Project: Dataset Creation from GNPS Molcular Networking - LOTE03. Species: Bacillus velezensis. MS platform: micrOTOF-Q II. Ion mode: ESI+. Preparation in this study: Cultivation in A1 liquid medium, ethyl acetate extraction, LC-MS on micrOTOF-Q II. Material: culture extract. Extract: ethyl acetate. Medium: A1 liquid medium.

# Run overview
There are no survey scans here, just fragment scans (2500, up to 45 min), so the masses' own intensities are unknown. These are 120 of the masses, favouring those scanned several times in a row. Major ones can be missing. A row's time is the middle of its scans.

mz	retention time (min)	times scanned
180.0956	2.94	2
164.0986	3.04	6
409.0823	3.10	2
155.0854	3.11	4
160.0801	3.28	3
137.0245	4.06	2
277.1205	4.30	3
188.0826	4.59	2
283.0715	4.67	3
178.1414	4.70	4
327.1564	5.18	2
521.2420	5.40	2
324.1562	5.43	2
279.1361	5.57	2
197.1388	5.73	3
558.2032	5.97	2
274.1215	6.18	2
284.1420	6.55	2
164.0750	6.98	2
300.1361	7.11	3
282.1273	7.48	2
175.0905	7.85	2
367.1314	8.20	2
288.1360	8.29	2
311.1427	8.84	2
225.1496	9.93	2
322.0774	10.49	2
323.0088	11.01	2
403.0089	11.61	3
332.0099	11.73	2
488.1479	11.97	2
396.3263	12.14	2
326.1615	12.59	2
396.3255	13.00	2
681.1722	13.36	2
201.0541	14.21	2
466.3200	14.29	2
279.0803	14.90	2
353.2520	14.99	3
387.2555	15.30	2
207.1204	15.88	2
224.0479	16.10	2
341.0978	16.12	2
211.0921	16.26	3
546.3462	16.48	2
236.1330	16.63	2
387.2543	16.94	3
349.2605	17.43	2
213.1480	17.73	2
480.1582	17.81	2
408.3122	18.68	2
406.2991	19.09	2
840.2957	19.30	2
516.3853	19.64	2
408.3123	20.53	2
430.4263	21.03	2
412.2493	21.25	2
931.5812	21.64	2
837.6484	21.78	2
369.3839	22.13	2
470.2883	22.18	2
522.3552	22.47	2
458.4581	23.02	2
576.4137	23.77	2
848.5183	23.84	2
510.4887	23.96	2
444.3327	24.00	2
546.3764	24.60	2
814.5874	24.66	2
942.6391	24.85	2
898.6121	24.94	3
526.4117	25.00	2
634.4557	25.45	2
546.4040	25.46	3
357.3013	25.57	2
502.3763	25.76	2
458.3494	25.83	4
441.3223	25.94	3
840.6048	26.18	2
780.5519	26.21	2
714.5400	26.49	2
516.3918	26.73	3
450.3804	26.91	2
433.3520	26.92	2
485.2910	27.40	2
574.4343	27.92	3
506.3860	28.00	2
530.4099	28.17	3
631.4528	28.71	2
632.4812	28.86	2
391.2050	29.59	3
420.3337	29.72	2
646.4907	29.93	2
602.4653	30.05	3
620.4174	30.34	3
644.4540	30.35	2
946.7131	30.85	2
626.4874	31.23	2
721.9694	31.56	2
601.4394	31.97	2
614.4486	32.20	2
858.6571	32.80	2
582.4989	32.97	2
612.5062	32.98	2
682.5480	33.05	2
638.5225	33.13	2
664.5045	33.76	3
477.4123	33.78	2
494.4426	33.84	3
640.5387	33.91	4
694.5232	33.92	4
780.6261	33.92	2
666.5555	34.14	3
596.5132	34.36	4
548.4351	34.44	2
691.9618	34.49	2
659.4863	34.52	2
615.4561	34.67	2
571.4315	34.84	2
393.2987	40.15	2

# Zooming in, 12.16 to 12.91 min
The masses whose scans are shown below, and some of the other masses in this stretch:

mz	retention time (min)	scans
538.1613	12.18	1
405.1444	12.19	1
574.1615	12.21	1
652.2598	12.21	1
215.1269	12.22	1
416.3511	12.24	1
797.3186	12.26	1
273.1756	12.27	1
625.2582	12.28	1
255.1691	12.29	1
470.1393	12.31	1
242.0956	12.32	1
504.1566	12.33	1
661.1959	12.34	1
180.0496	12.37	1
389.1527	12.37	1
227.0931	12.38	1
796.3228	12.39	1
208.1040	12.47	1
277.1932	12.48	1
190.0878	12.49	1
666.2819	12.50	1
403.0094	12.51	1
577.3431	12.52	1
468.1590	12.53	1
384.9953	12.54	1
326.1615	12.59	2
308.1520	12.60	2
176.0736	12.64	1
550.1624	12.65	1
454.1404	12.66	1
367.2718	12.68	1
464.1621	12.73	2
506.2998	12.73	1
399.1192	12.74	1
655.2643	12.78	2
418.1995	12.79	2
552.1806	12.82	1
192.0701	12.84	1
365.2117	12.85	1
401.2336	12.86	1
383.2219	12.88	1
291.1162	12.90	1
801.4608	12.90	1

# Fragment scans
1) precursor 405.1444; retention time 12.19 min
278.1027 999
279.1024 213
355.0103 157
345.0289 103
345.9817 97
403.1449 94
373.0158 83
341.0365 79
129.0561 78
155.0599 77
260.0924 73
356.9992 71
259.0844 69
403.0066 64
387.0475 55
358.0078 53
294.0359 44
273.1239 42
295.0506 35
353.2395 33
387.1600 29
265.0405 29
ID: Candidate ion formulas, none certain: C21H22N2NaO5+, score 0.34.

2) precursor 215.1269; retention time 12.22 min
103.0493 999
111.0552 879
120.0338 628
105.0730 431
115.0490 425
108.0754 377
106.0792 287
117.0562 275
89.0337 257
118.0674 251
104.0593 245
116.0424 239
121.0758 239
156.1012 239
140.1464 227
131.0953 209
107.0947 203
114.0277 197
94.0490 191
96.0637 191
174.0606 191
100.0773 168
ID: Low-mass fragments fit 121.0758 C7H9N2+.

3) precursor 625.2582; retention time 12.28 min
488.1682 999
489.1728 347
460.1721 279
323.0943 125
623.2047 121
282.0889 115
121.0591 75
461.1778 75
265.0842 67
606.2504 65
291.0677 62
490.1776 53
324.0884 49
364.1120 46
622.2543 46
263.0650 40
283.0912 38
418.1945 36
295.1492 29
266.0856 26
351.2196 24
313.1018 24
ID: Ion C36H37N2O8+, likely [M+H]+ of C36H36N2O8; structure open. Confidence 0.97.
Annotated peaks: 282.0889 C17H14O4+•; 324.0884 C18H14NO5+; 460.1721 C34H22NO+; 488.1682 C28H26NO7+
Structure candidates for C36H36N2O8 [M+H]+, most likely first: Cannabisin D, COc1cc(C2c3cc(O)c(OC)cc3C=C(C(=O)NCCc3ccc(O)cc3)C2C(=O)NCCc2ccc(O)cc2)ccc1O (0.11); COc1cc(C2c3cc(O)c(OC)cc3C(=CC(=O)NCCc3ccc(O)cc3)C2C(=O)NCCc2ccc(O)cc2)ccc1O (0.05); Grossamide or its isomer, COc1cc(C2Oc3c(OC)cc(C=CC(=O)NCCc4ccc(O)cc4)cc3C2C(=O)NCCc2ccc(O)cc2)ccc1O (0.03); COc1cc(C=C(C(=O)NCCc2ccc(O)cc2)C(=Cc2ccc(O)c(OC)c2)C(=O)NCCc2ccc(O)cc2)ccc1O (0.03); other (0.78)

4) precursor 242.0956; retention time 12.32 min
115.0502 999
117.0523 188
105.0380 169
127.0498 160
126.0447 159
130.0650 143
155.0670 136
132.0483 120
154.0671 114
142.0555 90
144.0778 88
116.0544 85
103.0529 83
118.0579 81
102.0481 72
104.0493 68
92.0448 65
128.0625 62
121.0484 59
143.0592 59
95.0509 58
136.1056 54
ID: Low-mass fragments fit 104.0493 C7H6N+.

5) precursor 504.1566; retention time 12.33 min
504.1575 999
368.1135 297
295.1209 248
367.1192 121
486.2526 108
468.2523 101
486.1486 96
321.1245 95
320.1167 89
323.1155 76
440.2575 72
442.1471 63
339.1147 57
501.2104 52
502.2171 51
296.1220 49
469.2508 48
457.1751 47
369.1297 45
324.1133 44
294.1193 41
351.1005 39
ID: Unknown.

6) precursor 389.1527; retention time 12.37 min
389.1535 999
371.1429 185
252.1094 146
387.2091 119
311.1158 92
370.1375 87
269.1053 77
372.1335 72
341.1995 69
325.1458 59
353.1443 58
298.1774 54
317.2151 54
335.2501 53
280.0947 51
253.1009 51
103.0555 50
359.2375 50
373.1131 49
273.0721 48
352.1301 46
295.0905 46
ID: Neutral losses: H2O to 371.1429. Low-mass fragments fit 103.0555 C8H7+.

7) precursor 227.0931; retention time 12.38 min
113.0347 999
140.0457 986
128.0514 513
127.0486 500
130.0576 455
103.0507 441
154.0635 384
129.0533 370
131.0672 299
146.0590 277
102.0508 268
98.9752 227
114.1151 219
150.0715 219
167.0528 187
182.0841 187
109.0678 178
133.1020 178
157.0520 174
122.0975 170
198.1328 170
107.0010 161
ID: Low-mass fragments fit 122.0975 C8H12N+.

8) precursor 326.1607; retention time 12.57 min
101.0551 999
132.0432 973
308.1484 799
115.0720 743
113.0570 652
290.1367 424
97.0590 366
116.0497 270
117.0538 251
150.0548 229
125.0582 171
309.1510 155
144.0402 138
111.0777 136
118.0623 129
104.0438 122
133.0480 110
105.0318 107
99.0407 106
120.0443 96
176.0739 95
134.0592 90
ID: Neutral losses: H2O to 308.1484, 2 H2O to 290.1367. Low-mass fragments fit 117.0538 C5H9O3+, 116.0497 C8H6N+.

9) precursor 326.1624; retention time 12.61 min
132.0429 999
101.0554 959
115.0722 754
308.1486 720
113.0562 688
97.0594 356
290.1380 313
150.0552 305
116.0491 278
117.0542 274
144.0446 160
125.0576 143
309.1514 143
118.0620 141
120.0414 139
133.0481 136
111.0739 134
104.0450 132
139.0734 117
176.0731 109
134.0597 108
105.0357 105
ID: Low-mass fragments fit 117.0542 C5H9O3+, 116.0491 C8H6N+.

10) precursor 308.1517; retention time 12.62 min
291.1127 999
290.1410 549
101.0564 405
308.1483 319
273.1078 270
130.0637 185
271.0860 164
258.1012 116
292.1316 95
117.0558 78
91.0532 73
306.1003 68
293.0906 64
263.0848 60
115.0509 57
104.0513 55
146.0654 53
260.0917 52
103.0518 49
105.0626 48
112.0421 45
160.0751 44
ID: Ion formula probably C17H18N5O+.

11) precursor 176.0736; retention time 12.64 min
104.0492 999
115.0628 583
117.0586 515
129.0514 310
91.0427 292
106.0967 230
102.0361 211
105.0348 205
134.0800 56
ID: Not annotated.

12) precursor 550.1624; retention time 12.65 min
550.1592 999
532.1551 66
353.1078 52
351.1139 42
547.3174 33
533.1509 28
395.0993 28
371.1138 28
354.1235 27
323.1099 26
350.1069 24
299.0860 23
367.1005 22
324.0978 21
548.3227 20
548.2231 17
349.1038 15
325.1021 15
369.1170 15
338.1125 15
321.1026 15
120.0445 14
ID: Candidate ion formulas, none certain: C29H29NO8P+, score 0.77; C31H24N3O7+, score 0.14. Top candidate: [M+H]+ of C29H28NO8P. If C29H29NO8P+: peaks explained: 532.1551 C29H27NO7P+, 351.1139 C21H20O3P+, 120.0445 C7H6NO+.

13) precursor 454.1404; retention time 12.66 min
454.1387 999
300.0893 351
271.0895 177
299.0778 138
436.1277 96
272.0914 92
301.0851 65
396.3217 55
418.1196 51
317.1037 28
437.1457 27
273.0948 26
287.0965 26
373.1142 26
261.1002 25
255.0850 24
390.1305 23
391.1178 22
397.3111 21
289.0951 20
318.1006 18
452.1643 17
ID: Neutral losses: H2O to 436.1277, 2 H2O to 418.1196. Candidate ion formulas, none certain: C17H28NO11S+, score 0.21.

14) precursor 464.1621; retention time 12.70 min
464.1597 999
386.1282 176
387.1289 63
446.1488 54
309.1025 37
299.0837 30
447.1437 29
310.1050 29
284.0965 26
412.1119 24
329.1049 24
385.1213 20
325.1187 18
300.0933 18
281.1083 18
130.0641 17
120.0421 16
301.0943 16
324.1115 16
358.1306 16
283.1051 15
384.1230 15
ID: Neutral losses: H2O to 446.1488, C6H12O6 to 284.0965.

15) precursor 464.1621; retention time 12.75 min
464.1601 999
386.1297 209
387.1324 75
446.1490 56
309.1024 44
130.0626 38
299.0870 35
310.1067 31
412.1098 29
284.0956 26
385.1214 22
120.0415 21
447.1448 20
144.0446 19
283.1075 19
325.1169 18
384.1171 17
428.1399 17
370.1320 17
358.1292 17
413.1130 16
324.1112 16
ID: Neutral losses: H2O to 446.1490, C6H12O6 to 284.0956. Candidate ion formulas, none certain: C28H22N3O4+, score 0.43.

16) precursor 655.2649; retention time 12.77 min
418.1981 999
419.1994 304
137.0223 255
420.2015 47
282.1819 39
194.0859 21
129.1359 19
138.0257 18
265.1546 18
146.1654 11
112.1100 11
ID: Tentatively CC(O)C(NC(=O)c1cccc(O)c1O)C(=O)N(CCCCNC(=O)c1cccc(O)c1O)CCCNC(=O)c1cccc(O)c1O or a related isomer (C32H38N4O11, [M+H]+). Confidence 0.51. Class: Benzene and substituted derivatives.
Annotated peaks: 418.1981 C21H28N3O6+
Structure candidates for C32H38N4O11 [M+H]+, most likely first: CC(O)C(NC(=O)c1cccc(O)c1O)C(=O)N(CCCCNC(=O)c1cccc(O)c1O)CCCNC(=O)c1cccc(O)c1O (0.37); O=C(NC(C(=O)N(CCCCNC(=O)c1cccc(O)c1O)CCCNC(=O)c1cccc(O)c1O)C(O)CO)c1ccccc1O (in silico) (0.04); other (0.59)

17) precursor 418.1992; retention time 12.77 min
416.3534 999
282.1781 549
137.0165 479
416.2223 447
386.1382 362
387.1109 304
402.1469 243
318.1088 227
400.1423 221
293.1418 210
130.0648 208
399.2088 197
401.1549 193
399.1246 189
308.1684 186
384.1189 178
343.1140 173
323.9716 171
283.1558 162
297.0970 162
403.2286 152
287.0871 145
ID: Low-mass fragments fit 130.0648 C9H8N+.

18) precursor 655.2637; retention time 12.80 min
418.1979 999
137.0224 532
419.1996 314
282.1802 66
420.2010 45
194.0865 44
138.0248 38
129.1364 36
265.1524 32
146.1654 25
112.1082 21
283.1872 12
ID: Tentatively CC(O)C(NC(=O)c1cccc(O)c1O)C(=O)N(CCCCNC(=O)c1cccc(O)c1O)CCCNC(=O)c1cccc(O)c1O or a related isomer (C32H38N4O11, [M+H]+). Confidence 0.51. Class: Benzene and substituted derivatives.
Annotated peaks: 282.1802 C14H24N3O3+; 418.1979 C21H28N3O6+
Structure candidates for C32H38N4O11 [M+H]+, most likely first: CC(O)C(NC(=O)c1cccc(O)c1O)C(=O)N(CCCCNC(=O)c1cccc(O)c1O)CCCNC(=O)c1cccc(O)c1O (0.37); O=C(NC(C(=O)N(CCCCNC(=O)c1cccc(O)c1O)CCCNC(=O)c1cccc(O)c1O)C(O)CO)c1ccccc1O (in silico) (0.04); other (0.59)

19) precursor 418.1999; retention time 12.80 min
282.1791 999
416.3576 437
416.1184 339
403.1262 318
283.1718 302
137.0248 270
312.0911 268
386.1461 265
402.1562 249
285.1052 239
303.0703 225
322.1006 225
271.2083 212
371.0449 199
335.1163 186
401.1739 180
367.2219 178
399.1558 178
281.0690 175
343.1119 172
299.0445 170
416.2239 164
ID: Neutral losses: NH3 to 401.1739.

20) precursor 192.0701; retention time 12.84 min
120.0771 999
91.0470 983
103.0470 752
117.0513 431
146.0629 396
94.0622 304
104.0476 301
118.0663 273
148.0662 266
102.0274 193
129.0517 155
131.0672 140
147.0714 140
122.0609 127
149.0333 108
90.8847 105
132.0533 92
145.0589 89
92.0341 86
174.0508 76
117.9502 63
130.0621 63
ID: Ion formula probably C7H14NO3S+. Much of the strong signal is not assigned to this ion.

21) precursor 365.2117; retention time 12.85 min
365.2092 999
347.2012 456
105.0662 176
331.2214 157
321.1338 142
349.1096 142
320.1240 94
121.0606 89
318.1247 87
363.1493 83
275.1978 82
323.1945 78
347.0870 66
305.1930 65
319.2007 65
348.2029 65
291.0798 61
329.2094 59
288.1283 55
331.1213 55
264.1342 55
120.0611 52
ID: Neutral losses: H2O to 347.2012, H2S to 331.2214.

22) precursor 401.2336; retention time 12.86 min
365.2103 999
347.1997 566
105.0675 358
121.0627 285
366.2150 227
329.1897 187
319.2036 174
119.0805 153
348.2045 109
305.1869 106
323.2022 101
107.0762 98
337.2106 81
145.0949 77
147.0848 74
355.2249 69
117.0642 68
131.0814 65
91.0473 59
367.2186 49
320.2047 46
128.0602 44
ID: Ion C24H33O5+, likely [M+H]+ of C24H32O5; structure open. Confidence 0.96. Class: Steroids and steroid derivatives.
Annotated peaks: 319.2036 C23H27O+; 323.2022 C22H27O2+; 329.1897 C24H25O+; 347.1997 C24H27O2+; 355.2249 C23H31O3+; 365.2103 C24H29O3+

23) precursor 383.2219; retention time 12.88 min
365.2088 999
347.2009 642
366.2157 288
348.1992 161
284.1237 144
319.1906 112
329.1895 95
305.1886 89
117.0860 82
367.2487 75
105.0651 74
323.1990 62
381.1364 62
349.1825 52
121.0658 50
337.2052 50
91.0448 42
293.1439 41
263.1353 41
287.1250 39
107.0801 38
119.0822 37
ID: Elutes with scan 22, and the two masses fit one molecule, C24H32O5, as [M+H]+ there and [M+H-H2O]+ here. So this ion is probably C24H31O4+.
Annotated peaks: 121.0658 C8H9O+; 305.1886 C22H25O+; 319.1906 C19H27O4+; 323.1990 C22H27O2+; 329.1895 C24H25O+; 347.2009 C24H27O2+; 349.1825 C23H25O3+; 365.2088 C24H29O3+

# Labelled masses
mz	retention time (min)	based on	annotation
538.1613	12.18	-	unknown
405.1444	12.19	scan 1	unknown
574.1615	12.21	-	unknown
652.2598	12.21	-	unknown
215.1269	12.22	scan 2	unknown
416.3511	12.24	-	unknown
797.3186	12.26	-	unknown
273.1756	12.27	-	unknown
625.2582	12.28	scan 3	probably C36H36N2O8 [M+H]+
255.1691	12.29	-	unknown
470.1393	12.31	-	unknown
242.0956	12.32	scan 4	unknown
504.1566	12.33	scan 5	unknown
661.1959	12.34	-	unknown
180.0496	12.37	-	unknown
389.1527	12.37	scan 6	unknown
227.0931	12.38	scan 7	unknown
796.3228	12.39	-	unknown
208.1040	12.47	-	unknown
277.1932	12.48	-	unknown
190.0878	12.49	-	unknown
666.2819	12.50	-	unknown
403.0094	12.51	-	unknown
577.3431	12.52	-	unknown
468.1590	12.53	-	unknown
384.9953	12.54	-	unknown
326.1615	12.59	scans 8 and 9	unknown
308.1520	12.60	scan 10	tentatively C17H18N5O+
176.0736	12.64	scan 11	unknown
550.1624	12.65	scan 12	unknown
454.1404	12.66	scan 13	unknown
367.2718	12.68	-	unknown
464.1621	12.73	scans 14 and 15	unknown
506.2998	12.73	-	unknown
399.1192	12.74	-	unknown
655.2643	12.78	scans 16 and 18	tentatively CC(O)C(NC(=O)c1cccc(O)c1O)C(=O)N(CCCCNC(=O)c1cccc(O)c1O)CCCNC(=O)c1cccc(O)c1O or an isomer, C32H38N4O11 [M+H]+
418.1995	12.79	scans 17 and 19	unknown
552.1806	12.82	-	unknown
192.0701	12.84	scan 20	tentatively C7H14NO3S+ (the spectrum may be mixed)
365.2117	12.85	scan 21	unknown
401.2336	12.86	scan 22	probably C24H32O5 [M+H]+
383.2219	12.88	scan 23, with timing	probably [M+H-H2O]+ of the molecule that gives 401.2336 (C24H32O5)
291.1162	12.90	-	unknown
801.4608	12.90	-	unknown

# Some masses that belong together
- At 12.86 min, 2 masses probably come from one molecule, C24H32O5: 401.2336 [M+H]+ and 383.2219 [M+H-H2O]+.